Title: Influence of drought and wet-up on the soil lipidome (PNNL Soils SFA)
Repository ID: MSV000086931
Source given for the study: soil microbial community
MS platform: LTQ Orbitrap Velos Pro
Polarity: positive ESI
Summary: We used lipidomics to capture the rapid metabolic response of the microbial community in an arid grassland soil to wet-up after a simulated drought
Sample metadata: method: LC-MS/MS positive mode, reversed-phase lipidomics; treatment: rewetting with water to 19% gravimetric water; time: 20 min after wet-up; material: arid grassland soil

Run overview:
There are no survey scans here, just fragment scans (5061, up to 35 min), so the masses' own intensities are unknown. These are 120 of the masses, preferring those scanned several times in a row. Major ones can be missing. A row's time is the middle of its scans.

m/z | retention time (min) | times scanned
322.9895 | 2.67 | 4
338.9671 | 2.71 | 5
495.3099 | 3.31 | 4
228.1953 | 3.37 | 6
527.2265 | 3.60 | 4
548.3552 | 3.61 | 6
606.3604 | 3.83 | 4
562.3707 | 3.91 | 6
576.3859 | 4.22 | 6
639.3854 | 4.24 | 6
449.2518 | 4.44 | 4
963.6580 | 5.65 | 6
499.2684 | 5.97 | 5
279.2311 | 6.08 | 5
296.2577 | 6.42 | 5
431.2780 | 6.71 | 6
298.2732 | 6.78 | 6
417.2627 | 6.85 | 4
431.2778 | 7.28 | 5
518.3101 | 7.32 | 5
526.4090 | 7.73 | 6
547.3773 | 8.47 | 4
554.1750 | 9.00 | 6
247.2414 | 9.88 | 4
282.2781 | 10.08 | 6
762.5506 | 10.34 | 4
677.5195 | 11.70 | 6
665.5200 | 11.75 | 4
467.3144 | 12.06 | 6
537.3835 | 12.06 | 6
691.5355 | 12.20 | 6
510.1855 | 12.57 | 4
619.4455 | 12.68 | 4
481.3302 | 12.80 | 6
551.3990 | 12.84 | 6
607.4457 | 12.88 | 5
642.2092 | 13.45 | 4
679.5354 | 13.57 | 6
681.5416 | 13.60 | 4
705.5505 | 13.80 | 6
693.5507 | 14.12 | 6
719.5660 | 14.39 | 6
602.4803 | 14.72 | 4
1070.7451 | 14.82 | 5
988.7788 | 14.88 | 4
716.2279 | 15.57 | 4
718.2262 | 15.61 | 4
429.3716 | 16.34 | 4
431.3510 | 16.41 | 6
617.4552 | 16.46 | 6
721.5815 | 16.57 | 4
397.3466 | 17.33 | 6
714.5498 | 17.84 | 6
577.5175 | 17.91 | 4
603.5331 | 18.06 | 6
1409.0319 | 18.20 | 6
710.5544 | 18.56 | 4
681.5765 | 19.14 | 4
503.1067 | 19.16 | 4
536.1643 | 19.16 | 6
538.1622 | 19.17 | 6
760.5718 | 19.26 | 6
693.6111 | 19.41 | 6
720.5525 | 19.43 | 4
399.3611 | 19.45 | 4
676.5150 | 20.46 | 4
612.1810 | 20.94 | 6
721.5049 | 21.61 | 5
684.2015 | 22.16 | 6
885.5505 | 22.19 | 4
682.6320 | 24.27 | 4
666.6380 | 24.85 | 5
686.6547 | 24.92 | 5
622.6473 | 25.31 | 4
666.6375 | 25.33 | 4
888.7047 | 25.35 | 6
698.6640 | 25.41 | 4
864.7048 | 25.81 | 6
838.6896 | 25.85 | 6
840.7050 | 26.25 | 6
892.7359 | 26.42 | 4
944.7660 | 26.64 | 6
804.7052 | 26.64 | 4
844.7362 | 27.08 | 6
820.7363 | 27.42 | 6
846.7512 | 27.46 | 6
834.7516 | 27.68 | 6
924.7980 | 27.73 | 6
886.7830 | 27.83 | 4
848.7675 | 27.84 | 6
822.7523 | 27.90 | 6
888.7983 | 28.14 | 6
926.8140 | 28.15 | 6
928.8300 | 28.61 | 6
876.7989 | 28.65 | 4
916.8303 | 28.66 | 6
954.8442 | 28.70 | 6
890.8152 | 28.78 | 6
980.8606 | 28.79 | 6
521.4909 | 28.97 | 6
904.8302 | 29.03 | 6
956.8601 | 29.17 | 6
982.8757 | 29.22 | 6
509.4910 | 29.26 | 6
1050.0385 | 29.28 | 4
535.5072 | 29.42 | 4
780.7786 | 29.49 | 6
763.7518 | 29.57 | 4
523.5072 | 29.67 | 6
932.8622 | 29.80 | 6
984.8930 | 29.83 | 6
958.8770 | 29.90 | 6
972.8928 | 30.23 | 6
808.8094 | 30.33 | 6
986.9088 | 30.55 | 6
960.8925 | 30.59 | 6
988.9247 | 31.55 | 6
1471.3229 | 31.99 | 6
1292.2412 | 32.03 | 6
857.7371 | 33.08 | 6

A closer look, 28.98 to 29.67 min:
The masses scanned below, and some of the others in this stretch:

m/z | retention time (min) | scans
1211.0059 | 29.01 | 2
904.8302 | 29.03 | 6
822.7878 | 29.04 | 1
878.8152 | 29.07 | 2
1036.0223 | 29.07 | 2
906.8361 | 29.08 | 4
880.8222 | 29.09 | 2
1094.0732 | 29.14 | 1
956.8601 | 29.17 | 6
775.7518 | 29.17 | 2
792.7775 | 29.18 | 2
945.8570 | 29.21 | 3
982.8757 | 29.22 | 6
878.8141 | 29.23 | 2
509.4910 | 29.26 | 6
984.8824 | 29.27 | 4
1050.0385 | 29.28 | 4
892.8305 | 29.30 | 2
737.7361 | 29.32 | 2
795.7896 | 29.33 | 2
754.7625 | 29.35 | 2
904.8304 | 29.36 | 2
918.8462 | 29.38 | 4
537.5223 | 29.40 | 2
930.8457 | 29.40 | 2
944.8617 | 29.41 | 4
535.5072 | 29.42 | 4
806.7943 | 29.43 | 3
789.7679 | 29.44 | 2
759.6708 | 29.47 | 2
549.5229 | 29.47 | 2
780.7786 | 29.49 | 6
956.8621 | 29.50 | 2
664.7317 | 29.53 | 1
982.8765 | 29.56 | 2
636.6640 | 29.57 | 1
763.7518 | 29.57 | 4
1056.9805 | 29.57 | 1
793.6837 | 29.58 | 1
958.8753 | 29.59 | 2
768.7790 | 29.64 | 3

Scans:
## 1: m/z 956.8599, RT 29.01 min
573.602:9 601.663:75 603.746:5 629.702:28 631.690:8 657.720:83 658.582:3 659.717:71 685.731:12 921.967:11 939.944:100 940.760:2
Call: Best ion formula, uncertain: C61H114NO6+.

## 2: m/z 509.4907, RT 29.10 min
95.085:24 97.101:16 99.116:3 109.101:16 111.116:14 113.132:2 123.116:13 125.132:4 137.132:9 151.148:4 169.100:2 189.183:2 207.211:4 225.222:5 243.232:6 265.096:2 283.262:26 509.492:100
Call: Best ion formula, uncertain: C33H65O3+.
Peak formulas, by exact mass: 95.085: C7H11+; 97.101: C7H13+; 99.116: C7H15+; 109.101: C8H13+; 111.116: C8H15+; 113.132: C8H17+; 123.116: C9H15+; 125.132: C9H17+; 137.132: C10H17+; 151.148: C11H19+; 207.211: C15H27+; 225.222: C15H29O+; 243.232: C15H31O2+; 283.262: C18H35O2+; 509.492: C33H65O3+ (precursor)

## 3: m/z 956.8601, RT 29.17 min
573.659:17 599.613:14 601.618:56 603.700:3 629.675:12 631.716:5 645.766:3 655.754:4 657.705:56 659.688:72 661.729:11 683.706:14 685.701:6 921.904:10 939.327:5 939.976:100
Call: Best ion formula, uncertain: C61H114NO6+.

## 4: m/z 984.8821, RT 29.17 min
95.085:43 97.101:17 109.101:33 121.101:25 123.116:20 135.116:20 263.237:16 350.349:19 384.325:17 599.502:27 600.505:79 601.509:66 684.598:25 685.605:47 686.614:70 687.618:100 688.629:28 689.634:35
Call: Best ion formula, uncertain: C63H116NO6+. What was isolated is the M+2 isotope of that ion.

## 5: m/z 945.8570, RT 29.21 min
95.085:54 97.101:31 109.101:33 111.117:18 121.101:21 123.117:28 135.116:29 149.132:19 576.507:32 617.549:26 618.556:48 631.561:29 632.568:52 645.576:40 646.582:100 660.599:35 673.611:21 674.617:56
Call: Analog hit: TG 55:3 | [M+NH4]+ | delta +29.0265 | +CH3N. Ion C59H113N2O6+, neutral C59H109NO6. The scaffold is a hypothesis.
Peak formulas, by exact mass: 95.085: C7H11+; 97.101: C7H13+; 109.101: C8H13+; 111.117: C8H15+; 121.101: C9H13+; 123.117: C9H15+; 135.116: C10H15+; 149.132: C11H17+; 617.549: C40H73O4+; 618.556: C40H74O4+•; 631.561: C36H75N2O6+

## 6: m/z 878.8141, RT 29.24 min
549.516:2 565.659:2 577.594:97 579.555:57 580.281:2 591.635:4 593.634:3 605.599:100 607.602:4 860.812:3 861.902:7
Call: Ion formula C55H108NO6+; adduct and structure open. A better scan would help confirm this.

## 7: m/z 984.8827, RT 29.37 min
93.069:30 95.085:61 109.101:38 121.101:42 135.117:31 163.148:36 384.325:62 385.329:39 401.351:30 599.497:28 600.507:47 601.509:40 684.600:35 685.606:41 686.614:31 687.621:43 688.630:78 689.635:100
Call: Best ion formula, uncertain: C63H116NO6+. What was isolated is the M+2 isotope of that ion.

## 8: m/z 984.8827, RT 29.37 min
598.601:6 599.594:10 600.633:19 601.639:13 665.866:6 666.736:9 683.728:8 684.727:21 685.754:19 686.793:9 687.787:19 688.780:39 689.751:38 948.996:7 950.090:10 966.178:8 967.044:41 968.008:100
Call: Best ion formula, uncertain: C63H116NO6+. What was isolated is the M+2 isotope of that ion.

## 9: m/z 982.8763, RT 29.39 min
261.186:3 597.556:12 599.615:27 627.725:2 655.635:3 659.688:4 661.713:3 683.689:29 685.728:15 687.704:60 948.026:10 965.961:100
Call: Best ion formula, uncertain: C63H116NO6+.

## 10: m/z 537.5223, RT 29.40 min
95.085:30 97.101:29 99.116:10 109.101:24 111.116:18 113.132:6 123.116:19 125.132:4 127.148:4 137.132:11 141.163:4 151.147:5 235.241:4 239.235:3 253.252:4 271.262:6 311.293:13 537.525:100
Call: Ranked ion formulas (unconfirmed): C35H69O3+ 0.87. Top candidate: [M+H]+ of C35H68O3. If C35H69O3+: peaks explained: 311.293 C20H39O2+, 271.262 C17H35O2+, 253.252 C17H33O+, 235.241 C17H31+, 151.147 C11H19+, 141.163 C10H21+, 137.132 C10H17+, 127.148 C9H19+, 125.132 C9H17+, 123.116 C9H15+, 113.132 C8H17+, 111.116 C8H15+, 109.101 C8H13+, 99.116 C7H15+, 97.101 C7H13+, 95.085 C7H11+.

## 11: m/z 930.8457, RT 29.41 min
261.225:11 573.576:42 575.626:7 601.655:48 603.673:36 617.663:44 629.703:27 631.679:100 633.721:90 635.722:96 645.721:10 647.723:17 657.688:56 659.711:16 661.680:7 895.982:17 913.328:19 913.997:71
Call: Best ion formula, uncertain: C59H112NO6+.

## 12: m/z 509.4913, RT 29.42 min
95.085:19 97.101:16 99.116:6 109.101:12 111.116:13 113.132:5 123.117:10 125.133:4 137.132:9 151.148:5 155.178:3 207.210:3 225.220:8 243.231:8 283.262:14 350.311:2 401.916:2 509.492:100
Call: Best ion formula, uncertain: C33H65O3+. May be an in-source fragment.
Peak formulas, by exact mass: 95.085: C7H11+; 97.101: C7H13+; 99.116: C7H15+; 109.101: C8H13+; 111.116: C8H15+; 113.132: C8H17+; 123.117: C9H15+; 125.133: C9H17+; 137.132: C10H17+; 151.148: C11H19+; 207.210: C15H27+; 225.220: C15H29O+; 243.231: C15H31O2+; 283.262: C18H35O2+; 509.492: C33H65O3+ (precursor)

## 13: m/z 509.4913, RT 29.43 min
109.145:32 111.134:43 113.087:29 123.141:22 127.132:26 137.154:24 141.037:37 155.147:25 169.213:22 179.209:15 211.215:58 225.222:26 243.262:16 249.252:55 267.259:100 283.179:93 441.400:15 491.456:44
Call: Best ion formula, uncertain: C33H65O3+. A better scan would help confirm this. Much of the strong signal is not assigned to this ion.

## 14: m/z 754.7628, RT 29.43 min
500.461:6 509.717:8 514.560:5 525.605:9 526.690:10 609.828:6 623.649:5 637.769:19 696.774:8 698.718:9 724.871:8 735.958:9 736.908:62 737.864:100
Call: Best ion formula, uncertain: C48H100NO4+. A better scan would help confirm this.

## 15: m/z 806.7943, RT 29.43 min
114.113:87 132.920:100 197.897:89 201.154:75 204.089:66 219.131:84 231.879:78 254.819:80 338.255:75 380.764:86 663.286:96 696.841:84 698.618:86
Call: Best ion formula, uncertain: C52H104NO4+. A better scan would help confirm this.

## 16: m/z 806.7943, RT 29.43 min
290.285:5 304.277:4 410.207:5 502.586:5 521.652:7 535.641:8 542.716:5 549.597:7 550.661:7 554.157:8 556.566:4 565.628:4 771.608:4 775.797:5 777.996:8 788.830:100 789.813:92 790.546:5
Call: Best ion formula, uncertain: C52H104NO4+. A better scan would help confirm this.

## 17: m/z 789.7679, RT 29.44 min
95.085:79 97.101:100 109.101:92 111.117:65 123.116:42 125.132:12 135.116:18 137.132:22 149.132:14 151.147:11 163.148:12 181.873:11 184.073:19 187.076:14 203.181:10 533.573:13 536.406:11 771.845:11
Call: Best ion formula, uncertain: C52H101O4+. This ion alone may not settle the call.
Peak formulas, by exact mass: 95.085: C7H11+; 97.101: C7H13+; 109.101: C8H13+; 111.117: C8H15+; 123.116: C9H15+; 125.132: C9H17+; 135.116: C10H15+; 137.132: C10H17+; 149.132: C11H17+; 151.147: C11H19+; 163.148: C12H19+

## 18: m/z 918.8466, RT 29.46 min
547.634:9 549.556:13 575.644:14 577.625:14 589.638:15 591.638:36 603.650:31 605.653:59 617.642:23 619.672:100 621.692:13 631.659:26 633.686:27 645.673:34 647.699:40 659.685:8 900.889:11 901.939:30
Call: Best ion formula, uncertain: C58H112NO6+.

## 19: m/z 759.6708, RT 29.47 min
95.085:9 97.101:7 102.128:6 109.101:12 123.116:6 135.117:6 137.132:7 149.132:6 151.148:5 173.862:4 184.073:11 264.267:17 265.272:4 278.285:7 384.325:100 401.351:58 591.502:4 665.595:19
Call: Fragments with one fitting formula: 151.148 C11H19+, 149.132 C11H17+, 137.132 C10H17+, 135.117 C10H15+, 123.116 C9H15+, 109.101 C8H13+, 102.128 C6H16N+, 97.101 C7H13+, 95.085 C7H11+. Ranked ion formulas (unconfirmed): C44H92N2O5P+ 0.10.

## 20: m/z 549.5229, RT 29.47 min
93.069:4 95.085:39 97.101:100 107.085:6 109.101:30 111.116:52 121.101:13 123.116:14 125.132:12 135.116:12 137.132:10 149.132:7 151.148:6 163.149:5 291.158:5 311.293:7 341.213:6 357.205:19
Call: Best ion formula, uncertain: C36H69O3+.
Peak formulas, by exact mass: 93.069: C7H9+; 95.085: C7H11+; 97.101: C7H13+; 107.085: C8H11+; 109.101: C8H13+; 111.116: C8H15+; 121.101: C9H13+; 123.116: C9H15+; 125.132: C9H17+; 135.116: C10H15+; 137.132: C10H17+; 149.132: C11H17+; 151.148: C11H19+; 163.149: C12H19+; 311.293: C20H39O2+

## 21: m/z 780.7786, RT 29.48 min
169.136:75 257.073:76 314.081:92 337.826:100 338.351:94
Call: Best ion formula, uncertain: C50H102NO4+. A better scan would help confirm this.

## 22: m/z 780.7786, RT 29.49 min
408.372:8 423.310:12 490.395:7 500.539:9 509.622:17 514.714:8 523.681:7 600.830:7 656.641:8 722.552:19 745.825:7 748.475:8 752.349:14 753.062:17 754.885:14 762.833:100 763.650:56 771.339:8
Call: Best ion formula, uncertain: C50H102NO4+. A better scan would help confirm this.

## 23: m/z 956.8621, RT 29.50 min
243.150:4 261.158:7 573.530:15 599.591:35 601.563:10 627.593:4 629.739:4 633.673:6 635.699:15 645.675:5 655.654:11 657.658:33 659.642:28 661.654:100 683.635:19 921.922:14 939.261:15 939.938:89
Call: Best ion formula, uncertain: C61H114NO6+.

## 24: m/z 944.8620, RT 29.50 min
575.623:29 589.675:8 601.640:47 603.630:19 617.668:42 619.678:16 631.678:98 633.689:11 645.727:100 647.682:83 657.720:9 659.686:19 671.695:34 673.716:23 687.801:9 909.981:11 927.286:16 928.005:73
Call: Best ion formula, uncertain: C60H114NO6+.

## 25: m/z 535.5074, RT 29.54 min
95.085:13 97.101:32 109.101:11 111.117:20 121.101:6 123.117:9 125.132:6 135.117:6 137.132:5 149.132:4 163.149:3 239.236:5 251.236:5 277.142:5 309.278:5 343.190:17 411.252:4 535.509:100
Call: Fragments with one fitting formula: 149.132 C11H17+, 137.132 C10H17+, 135.117 C10H15+, 125.132 C9H17+, 123.117 C9H15+, 121.101 C9H13+, 111.117 C8H15+, 109.101 C8H13+, 97.101 C7H13+, 95.085 C7H11+.

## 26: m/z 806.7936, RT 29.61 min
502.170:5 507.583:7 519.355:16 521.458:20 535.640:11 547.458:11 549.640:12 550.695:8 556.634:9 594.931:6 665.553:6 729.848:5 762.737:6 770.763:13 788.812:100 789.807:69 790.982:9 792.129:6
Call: Best ion formula, uncertain: C52H104NO4+. A better scan would help confirm this.

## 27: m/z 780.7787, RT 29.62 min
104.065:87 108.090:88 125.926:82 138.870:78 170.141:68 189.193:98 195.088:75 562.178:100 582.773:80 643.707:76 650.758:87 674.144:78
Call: Best ion formula, uncertain: C50H102NO4+. A better scan would help confirm this.

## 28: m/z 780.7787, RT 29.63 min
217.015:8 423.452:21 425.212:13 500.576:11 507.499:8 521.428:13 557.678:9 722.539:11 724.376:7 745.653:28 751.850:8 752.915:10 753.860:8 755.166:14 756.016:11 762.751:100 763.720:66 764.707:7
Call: Best ion formula, uncertain: C50H102NO4+. A better scan would help confirm this.

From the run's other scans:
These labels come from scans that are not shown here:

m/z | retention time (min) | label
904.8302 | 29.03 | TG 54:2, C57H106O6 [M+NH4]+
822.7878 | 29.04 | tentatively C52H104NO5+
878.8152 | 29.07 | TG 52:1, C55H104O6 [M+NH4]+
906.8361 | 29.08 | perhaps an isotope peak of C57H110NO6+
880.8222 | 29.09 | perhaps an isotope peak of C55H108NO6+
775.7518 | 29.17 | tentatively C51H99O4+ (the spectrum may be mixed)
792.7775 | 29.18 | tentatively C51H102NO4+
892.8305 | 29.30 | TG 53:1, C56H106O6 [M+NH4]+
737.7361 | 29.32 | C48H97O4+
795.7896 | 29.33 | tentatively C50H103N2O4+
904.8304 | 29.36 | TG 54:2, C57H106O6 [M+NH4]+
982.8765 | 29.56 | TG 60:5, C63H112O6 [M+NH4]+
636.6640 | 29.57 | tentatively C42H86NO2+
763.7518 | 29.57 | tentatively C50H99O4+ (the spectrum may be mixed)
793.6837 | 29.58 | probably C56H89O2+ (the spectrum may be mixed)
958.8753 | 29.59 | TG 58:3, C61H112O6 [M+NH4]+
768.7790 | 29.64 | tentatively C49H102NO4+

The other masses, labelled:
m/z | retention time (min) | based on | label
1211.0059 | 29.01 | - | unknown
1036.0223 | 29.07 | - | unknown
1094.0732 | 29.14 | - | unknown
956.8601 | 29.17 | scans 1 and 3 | tentatively C61H114NO6+
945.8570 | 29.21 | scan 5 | probably C59H109NO6 [M+NH4]+
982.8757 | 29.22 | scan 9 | tentatively C63H116NO6+
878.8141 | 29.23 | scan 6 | probably C55H108NO6+
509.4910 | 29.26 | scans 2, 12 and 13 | tentatively C33H65O3+
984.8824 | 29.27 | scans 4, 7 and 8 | perhaps an isotope peak of C63H116NO6+
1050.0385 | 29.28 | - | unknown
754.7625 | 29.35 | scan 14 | tentatively C48H100NO4+
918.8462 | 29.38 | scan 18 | tentatively C58H112NO6+
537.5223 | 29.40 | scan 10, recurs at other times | unknown (perhaps background, or a peak's tail)
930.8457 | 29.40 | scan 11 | tentatively C59H112NO6+
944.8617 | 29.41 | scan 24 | tentatively C60H114NO6+
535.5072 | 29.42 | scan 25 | unknown
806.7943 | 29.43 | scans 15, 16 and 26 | tentatively C52H104NO4+
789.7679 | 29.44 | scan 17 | tentatively C52H101O4+
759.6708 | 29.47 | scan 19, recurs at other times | unknown (perhaps background, or a peak's tail)
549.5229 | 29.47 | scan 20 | tentatively C36H69O3+
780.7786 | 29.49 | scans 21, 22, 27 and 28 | tentatively C50H102NO4+
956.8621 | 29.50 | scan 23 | tentatively C61H114NO6+
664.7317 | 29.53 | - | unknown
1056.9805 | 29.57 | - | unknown